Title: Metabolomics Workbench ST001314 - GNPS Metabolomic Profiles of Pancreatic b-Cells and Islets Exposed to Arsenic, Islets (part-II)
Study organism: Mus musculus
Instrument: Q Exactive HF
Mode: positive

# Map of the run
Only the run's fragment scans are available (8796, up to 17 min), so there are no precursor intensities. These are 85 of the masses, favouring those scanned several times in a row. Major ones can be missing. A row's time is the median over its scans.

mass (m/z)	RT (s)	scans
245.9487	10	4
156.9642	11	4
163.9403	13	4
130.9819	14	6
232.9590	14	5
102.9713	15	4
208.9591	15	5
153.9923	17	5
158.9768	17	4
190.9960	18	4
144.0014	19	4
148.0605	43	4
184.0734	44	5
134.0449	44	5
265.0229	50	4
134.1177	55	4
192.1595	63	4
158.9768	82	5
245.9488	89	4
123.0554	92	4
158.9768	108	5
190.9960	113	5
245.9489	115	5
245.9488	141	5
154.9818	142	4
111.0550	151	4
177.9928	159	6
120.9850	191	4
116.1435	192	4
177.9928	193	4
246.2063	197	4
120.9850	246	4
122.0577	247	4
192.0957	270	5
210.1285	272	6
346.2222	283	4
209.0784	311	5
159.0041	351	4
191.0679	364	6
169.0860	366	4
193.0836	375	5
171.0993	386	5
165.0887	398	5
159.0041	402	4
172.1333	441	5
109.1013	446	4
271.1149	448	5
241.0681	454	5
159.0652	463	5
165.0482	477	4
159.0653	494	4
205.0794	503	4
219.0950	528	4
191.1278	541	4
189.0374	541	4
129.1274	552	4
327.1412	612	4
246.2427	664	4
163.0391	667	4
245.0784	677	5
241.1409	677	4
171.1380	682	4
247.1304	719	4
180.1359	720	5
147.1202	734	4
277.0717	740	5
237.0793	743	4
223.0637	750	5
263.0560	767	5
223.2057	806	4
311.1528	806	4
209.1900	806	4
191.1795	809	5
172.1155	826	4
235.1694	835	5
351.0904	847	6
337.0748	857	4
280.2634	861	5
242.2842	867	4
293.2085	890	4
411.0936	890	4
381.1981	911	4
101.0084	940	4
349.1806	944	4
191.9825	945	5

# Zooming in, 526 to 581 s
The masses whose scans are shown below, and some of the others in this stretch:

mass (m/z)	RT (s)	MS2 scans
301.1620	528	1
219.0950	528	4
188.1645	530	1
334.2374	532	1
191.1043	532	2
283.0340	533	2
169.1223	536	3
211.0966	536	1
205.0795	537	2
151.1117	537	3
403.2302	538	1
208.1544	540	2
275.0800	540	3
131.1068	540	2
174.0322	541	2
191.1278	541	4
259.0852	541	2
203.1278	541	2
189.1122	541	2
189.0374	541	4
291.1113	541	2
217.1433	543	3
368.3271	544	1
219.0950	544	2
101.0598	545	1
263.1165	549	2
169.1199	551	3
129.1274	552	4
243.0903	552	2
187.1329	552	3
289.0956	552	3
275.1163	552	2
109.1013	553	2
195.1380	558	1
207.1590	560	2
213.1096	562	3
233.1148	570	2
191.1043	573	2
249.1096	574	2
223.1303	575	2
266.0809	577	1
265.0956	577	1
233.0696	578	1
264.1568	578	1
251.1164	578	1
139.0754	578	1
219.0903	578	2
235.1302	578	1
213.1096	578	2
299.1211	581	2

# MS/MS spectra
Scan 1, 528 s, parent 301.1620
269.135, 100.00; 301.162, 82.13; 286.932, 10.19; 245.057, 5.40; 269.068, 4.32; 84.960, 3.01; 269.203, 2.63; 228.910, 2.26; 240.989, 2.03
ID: Neutral losses: CH4O to 269.135. Tentative formulas, best first: C19H25OS+, score 0.19.

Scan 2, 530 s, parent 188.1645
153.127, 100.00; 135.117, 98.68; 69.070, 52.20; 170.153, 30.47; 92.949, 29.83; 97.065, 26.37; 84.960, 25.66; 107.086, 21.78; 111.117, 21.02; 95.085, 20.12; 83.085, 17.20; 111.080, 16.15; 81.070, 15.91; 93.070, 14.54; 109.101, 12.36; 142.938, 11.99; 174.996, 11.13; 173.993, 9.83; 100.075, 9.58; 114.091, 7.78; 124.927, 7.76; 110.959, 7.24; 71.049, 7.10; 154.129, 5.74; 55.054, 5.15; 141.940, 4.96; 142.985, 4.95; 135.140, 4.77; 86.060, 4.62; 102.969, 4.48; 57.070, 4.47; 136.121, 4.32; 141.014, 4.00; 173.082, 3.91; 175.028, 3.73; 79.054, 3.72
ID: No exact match. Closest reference: 10-Hydroxydecanoic acid, O=C(O)CCCCCCCCCO ([M+H]+ 189.1485), shifted by -0.9840 (+HN -O). 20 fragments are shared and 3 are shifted. That gives C10H21NO2 ([M+H]+). The formula is firmer than the structure.
Peak formulas, by exact mass:
  153.127 C10H17O+ (loss of H2O + NH3)
  135.117 C10H15+ (loss of 2 H2O + NH3)
  114.091 C6H12NO+ (loss of C4H10O)
  111.117 C8H15+ (loss of C2H7NO2)
  111.080 C7H11O+
  109.101 C8H13+
  107.086 C8H11+
  100.075 C5H10NO+ (loss of C5H12O)
  97.065 C6H9O+
  95.085 C7H11+
  93.070 C7H9+
  86.060 C4H8NO+ (loss of C6H14O)
  83.085 C6H11+ (loss of C4H11NO2)
  81.070 C6H9+
  79.054 C6H7+
  71.049 C4H7O+ (loss of C6H15NO)
  69.070 C5H9+ (loss of C5H13NO2)
  57.070 C4H9+ (loss of C6H13NO2)
  55.054 C4H7+ (loss of C6H15NO2)

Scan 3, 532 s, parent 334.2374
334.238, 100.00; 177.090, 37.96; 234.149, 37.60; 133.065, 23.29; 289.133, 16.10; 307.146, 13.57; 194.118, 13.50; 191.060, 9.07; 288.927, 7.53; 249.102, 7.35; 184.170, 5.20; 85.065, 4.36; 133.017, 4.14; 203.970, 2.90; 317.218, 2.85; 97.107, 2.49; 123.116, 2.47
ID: Ion C20H32NO3+, likely [M+H]+ of C20H31NO3; structure open. Estimated probability 0.84.
Peak formulas, by exact mass:
  334.238 precursor
  234.149 C14H20NO2+ (loss of C6H12O)
  194.118 C11H16NO2+ (loss of C9H16O)
  184.170 C11H22NO+ (loss of C9H10O2)
  177.090 C11H13O2+ (loss of C9H19NO)
  133.065 C9H9O+
  123.116 C9H15+
  85.065 C5H9O+

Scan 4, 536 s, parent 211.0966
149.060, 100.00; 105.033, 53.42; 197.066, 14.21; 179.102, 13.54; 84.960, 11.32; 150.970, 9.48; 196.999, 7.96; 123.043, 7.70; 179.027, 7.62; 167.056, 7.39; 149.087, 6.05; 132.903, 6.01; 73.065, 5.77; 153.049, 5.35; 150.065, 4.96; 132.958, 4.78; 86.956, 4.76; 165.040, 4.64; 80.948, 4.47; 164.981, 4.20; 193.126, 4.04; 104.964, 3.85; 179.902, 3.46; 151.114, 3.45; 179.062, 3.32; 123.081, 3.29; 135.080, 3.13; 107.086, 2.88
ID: Ion C11H15O4+, likely [M+H]+ of C11H14O4; structure open. Estimated probability 0.83.
Structure candidates for C11H14O4 [M+H]+, most likely first:
  0.18 2-(2-Hydroxyethoxy)ethyl benzoate, O=C(OCCOCCO)c1ccccc1
  0.82 other
Peak formulas, by exact mass:
  149.060 C9H9O2+ (loss of C2H6O2)
  105.033 C7H5O+ (loss of C4H10O3)
  73.065 C4H9O+ (loss of C7H6O3)

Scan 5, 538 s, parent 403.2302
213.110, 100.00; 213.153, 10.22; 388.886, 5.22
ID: The ion is C18H36NaO8+. Estimated probability 0.95.
Peak formulas, by exact mass:
  213.110 C9H18NaO4+ (loss of C9H18O4)

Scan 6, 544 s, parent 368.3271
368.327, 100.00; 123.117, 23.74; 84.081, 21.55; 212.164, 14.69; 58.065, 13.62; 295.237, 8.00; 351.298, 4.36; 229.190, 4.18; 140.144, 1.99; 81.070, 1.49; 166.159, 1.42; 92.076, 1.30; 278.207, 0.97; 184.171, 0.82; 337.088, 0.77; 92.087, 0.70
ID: Ion C21H42N3O2+, likely [M+H]+ of C21H41N3O2; structure open. Estimated probability 0.99.
Peak formulas, by exact mass:
  368.327 precursor
  295.237 C17H31N2O2+ (loss of C4H11N)
  212.164 C12H22NO2+ (loss of C9H20N2)
  166.159 C11H20N+
  140.144 C9H18N+
  123.117 C9H15+
  84.081 C5H10N+
  81.070 C6H9+
  58.065 C3H8N+

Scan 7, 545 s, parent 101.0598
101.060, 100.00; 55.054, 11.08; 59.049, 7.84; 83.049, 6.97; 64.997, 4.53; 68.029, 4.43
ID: The ion is C5H9O2+. Estimated probability 1.00.
Peak formulas, by exact mass:
  101.060 precursor
  83.049 C5H7O+ (loss of H2O)
  59.049 C3H7O+ (loss of C2H2O)
  55.054 C4H7+ (loss of CH2O2)

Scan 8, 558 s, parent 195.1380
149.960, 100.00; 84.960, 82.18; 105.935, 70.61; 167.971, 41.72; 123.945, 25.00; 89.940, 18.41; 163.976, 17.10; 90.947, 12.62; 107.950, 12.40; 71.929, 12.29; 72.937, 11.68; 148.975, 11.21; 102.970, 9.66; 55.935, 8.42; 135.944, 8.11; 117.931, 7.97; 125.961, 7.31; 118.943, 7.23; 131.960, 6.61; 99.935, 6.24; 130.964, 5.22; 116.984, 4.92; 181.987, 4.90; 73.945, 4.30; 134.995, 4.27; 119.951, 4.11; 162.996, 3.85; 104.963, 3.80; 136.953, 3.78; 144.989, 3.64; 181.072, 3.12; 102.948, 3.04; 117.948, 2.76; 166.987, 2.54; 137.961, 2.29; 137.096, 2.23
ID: Likely inorganic or metal-containing ion. Estimated probability 0.80.

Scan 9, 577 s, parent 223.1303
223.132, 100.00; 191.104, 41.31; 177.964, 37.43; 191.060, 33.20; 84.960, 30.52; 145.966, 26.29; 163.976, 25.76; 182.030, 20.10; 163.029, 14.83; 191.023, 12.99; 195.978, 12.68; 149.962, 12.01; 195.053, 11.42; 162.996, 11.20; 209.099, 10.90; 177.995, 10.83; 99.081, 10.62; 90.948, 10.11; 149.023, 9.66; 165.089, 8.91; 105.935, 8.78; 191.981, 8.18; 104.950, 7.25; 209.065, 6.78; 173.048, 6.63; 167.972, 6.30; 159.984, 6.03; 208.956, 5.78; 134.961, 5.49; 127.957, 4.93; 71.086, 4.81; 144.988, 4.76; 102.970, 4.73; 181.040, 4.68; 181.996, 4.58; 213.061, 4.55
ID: Neutral losses: CH4O to 191.104.

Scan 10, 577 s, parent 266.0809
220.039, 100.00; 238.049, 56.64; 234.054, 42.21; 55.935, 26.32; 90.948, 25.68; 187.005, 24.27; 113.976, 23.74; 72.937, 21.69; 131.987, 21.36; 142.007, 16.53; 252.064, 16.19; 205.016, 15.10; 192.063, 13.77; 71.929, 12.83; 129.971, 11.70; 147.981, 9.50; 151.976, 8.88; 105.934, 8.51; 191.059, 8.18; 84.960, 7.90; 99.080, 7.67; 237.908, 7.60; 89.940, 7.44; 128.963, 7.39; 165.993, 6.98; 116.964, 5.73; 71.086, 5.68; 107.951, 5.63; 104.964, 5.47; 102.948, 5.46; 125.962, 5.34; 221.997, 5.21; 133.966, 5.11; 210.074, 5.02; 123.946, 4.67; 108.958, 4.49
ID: Probably not a sample metabolite as such: iron adduct ion, FeC9H22O5+. Estimated probability 0.91.

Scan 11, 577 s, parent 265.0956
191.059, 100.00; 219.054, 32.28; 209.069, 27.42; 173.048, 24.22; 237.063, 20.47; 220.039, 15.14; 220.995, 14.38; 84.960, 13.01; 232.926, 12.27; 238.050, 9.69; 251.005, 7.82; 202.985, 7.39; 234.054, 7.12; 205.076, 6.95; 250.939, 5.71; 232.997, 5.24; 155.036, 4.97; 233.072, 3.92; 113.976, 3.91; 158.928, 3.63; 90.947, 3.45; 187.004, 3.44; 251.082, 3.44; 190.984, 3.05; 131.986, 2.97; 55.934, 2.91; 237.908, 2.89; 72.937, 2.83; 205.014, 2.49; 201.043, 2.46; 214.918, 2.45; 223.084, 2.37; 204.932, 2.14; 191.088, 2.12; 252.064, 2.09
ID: Neutral losses: C2H4 to 237.063, C2H7N to 220.039, C2H6O to 219.054.

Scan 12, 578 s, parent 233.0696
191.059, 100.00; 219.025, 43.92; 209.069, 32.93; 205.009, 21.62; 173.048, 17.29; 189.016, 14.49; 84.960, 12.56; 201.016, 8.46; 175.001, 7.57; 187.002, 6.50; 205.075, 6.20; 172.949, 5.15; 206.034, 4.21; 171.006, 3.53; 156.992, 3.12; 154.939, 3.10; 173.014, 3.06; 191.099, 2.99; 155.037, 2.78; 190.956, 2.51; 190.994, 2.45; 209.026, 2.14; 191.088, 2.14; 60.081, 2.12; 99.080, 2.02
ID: Neutral losses: C2H2O to 191.059, C2H4O2 to 173.048.

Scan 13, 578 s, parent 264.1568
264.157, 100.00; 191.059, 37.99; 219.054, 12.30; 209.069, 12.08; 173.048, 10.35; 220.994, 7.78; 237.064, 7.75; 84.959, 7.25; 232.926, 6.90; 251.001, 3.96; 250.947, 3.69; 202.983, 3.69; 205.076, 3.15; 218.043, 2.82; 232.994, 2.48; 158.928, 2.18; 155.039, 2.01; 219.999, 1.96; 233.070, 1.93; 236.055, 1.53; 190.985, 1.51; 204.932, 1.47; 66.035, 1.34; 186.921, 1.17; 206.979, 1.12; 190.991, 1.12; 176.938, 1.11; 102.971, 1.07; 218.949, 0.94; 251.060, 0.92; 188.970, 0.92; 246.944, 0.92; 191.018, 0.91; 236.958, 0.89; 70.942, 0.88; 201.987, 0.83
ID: Best ion formula, uncertain: C13H23NNaO3+. Another ion of the same compound would help confirm this.

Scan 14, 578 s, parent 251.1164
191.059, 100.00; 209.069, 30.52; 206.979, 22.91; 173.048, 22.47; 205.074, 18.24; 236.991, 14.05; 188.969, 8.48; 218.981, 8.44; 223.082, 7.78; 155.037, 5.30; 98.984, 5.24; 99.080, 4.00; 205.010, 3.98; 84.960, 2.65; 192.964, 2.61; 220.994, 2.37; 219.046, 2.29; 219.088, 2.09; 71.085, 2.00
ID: Neutral losses: C3H6 to 209.069, C2H6O to 205.074.

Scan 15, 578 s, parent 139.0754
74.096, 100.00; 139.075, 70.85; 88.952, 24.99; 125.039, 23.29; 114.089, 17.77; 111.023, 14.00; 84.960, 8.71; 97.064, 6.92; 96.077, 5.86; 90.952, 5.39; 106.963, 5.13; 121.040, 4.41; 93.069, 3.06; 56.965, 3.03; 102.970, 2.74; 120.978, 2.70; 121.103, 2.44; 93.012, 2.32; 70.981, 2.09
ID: Best ion formula, uncertain: C8H11O2+. This spectrum alone may not be enough to confirm it. Much of the strong signal is not assigned to this ion.

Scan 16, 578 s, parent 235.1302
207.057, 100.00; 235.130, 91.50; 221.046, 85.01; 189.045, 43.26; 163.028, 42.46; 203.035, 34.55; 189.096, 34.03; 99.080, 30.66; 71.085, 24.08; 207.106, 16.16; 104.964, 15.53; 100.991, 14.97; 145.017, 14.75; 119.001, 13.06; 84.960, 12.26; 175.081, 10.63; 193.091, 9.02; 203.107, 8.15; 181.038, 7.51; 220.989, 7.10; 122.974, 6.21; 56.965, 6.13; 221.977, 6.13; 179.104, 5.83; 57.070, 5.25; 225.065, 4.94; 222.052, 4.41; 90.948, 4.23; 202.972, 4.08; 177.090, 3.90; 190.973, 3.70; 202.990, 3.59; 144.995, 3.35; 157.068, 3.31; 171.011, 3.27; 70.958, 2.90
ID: Best ion formula, uncertain: C12H20NaO3+. Another ion of the same compound would help confirm this. Much of the strong signal is not assigned to this ion.

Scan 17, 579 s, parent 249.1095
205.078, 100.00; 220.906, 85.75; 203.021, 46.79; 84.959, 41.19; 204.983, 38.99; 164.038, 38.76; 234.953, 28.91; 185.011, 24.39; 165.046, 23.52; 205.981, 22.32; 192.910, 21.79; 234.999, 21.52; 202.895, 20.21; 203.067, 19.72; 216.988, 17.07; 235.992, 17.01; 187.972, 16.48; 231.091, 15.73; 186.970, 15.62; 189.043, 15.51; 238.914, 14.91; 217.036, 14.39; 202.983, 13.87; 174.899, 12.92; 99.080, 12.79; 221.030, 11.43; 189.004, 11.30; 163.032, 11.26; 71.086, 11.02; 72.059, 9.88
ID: Neutral losses: C2H6O to 203.067.

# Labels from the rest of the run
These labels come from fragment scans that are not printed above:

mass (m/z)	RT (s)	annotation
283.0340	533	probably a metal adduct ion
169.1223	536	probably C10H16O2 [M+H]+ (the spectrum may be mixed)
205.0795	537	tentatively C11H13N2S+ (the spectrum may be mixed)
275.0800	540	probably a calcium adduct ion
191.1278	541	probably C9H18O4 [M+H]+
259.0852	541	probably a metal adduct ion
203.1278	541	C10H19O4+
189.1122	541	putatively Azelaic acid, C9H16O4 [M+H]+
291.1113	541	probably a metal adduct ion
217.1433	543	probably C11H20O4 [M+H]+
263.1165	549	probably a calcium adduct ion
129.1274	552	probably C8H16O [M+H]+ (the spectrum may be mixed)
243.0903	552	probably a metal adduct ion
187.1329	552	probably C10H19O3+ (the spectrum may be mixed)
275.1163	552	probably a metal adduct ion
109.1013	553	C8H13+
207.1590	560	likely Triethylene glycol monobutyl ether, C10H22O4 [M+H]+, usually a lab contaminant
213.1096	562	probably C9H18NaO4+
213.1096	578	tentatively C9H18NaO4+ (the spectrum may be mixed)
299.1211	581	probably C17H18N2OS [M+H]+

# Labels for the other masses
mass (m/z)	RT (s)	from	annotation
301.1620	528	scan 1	unassigned
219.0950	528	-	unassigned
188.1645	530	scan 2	probably C10H21NO2 [M+H]+
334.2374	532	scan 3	probably C20H31NO3 [M+H]+
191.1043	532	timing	probably [M+Na]+ of the molecule that gives 169.1223 (C10H16O2)
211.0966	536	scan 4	probably C11H14O4 [M+H]+
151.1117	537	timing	probably [M+H-H2O]+ of the molecule that gives 169.1223 (C10H16O2)
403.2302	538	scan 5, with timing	probably [2M+Na]+ of the molecule that gives 191.1278 (C9H18O4)
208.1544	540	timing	probably [M+NH4]+ of the molecule that gives 191.1278 (C9H18O4)
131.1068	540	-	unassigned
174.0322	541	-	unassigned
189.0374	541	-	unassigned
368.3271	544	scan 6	probably C21H41N3O2 [M+H]+
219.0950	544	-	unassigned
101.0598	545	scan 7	C5H9O2+
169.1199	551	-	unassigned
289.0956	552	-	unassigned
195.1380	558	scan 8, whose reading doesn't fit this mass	unassigned
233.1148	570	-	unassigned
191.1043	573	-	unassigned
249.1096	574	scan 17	unassigned
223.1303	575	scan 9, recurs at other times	unassigned (perhaps background, or a peak's tail)
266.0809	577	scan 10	probably an iron adduct ion
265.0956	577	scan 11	unassigned
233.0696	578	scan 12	unassigned
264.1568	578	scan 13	tentatively C13H23NNaO3+
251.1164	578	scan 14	unassigned
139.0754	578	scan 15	tentatively C8H11O2+ (the spectrum may be mixed)
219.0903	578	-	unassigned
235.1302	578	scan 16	tentatively C12H20NaO3+ (the spectrum may be mixed)

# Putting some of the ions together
- At 536 s, 3 masses probably come from one molecule, C10H16O2: 169.1223 [M+H]+, 191.1043 [M+Na]+ and 151.1117 [M+H-H2O]+.
- At 541 s, 3 masses probably come from one molecule, C9H18O4: 191.1278 [M+H]+, 208.1544 [M+NH4]+ and 403.2302 [2M+Na]+.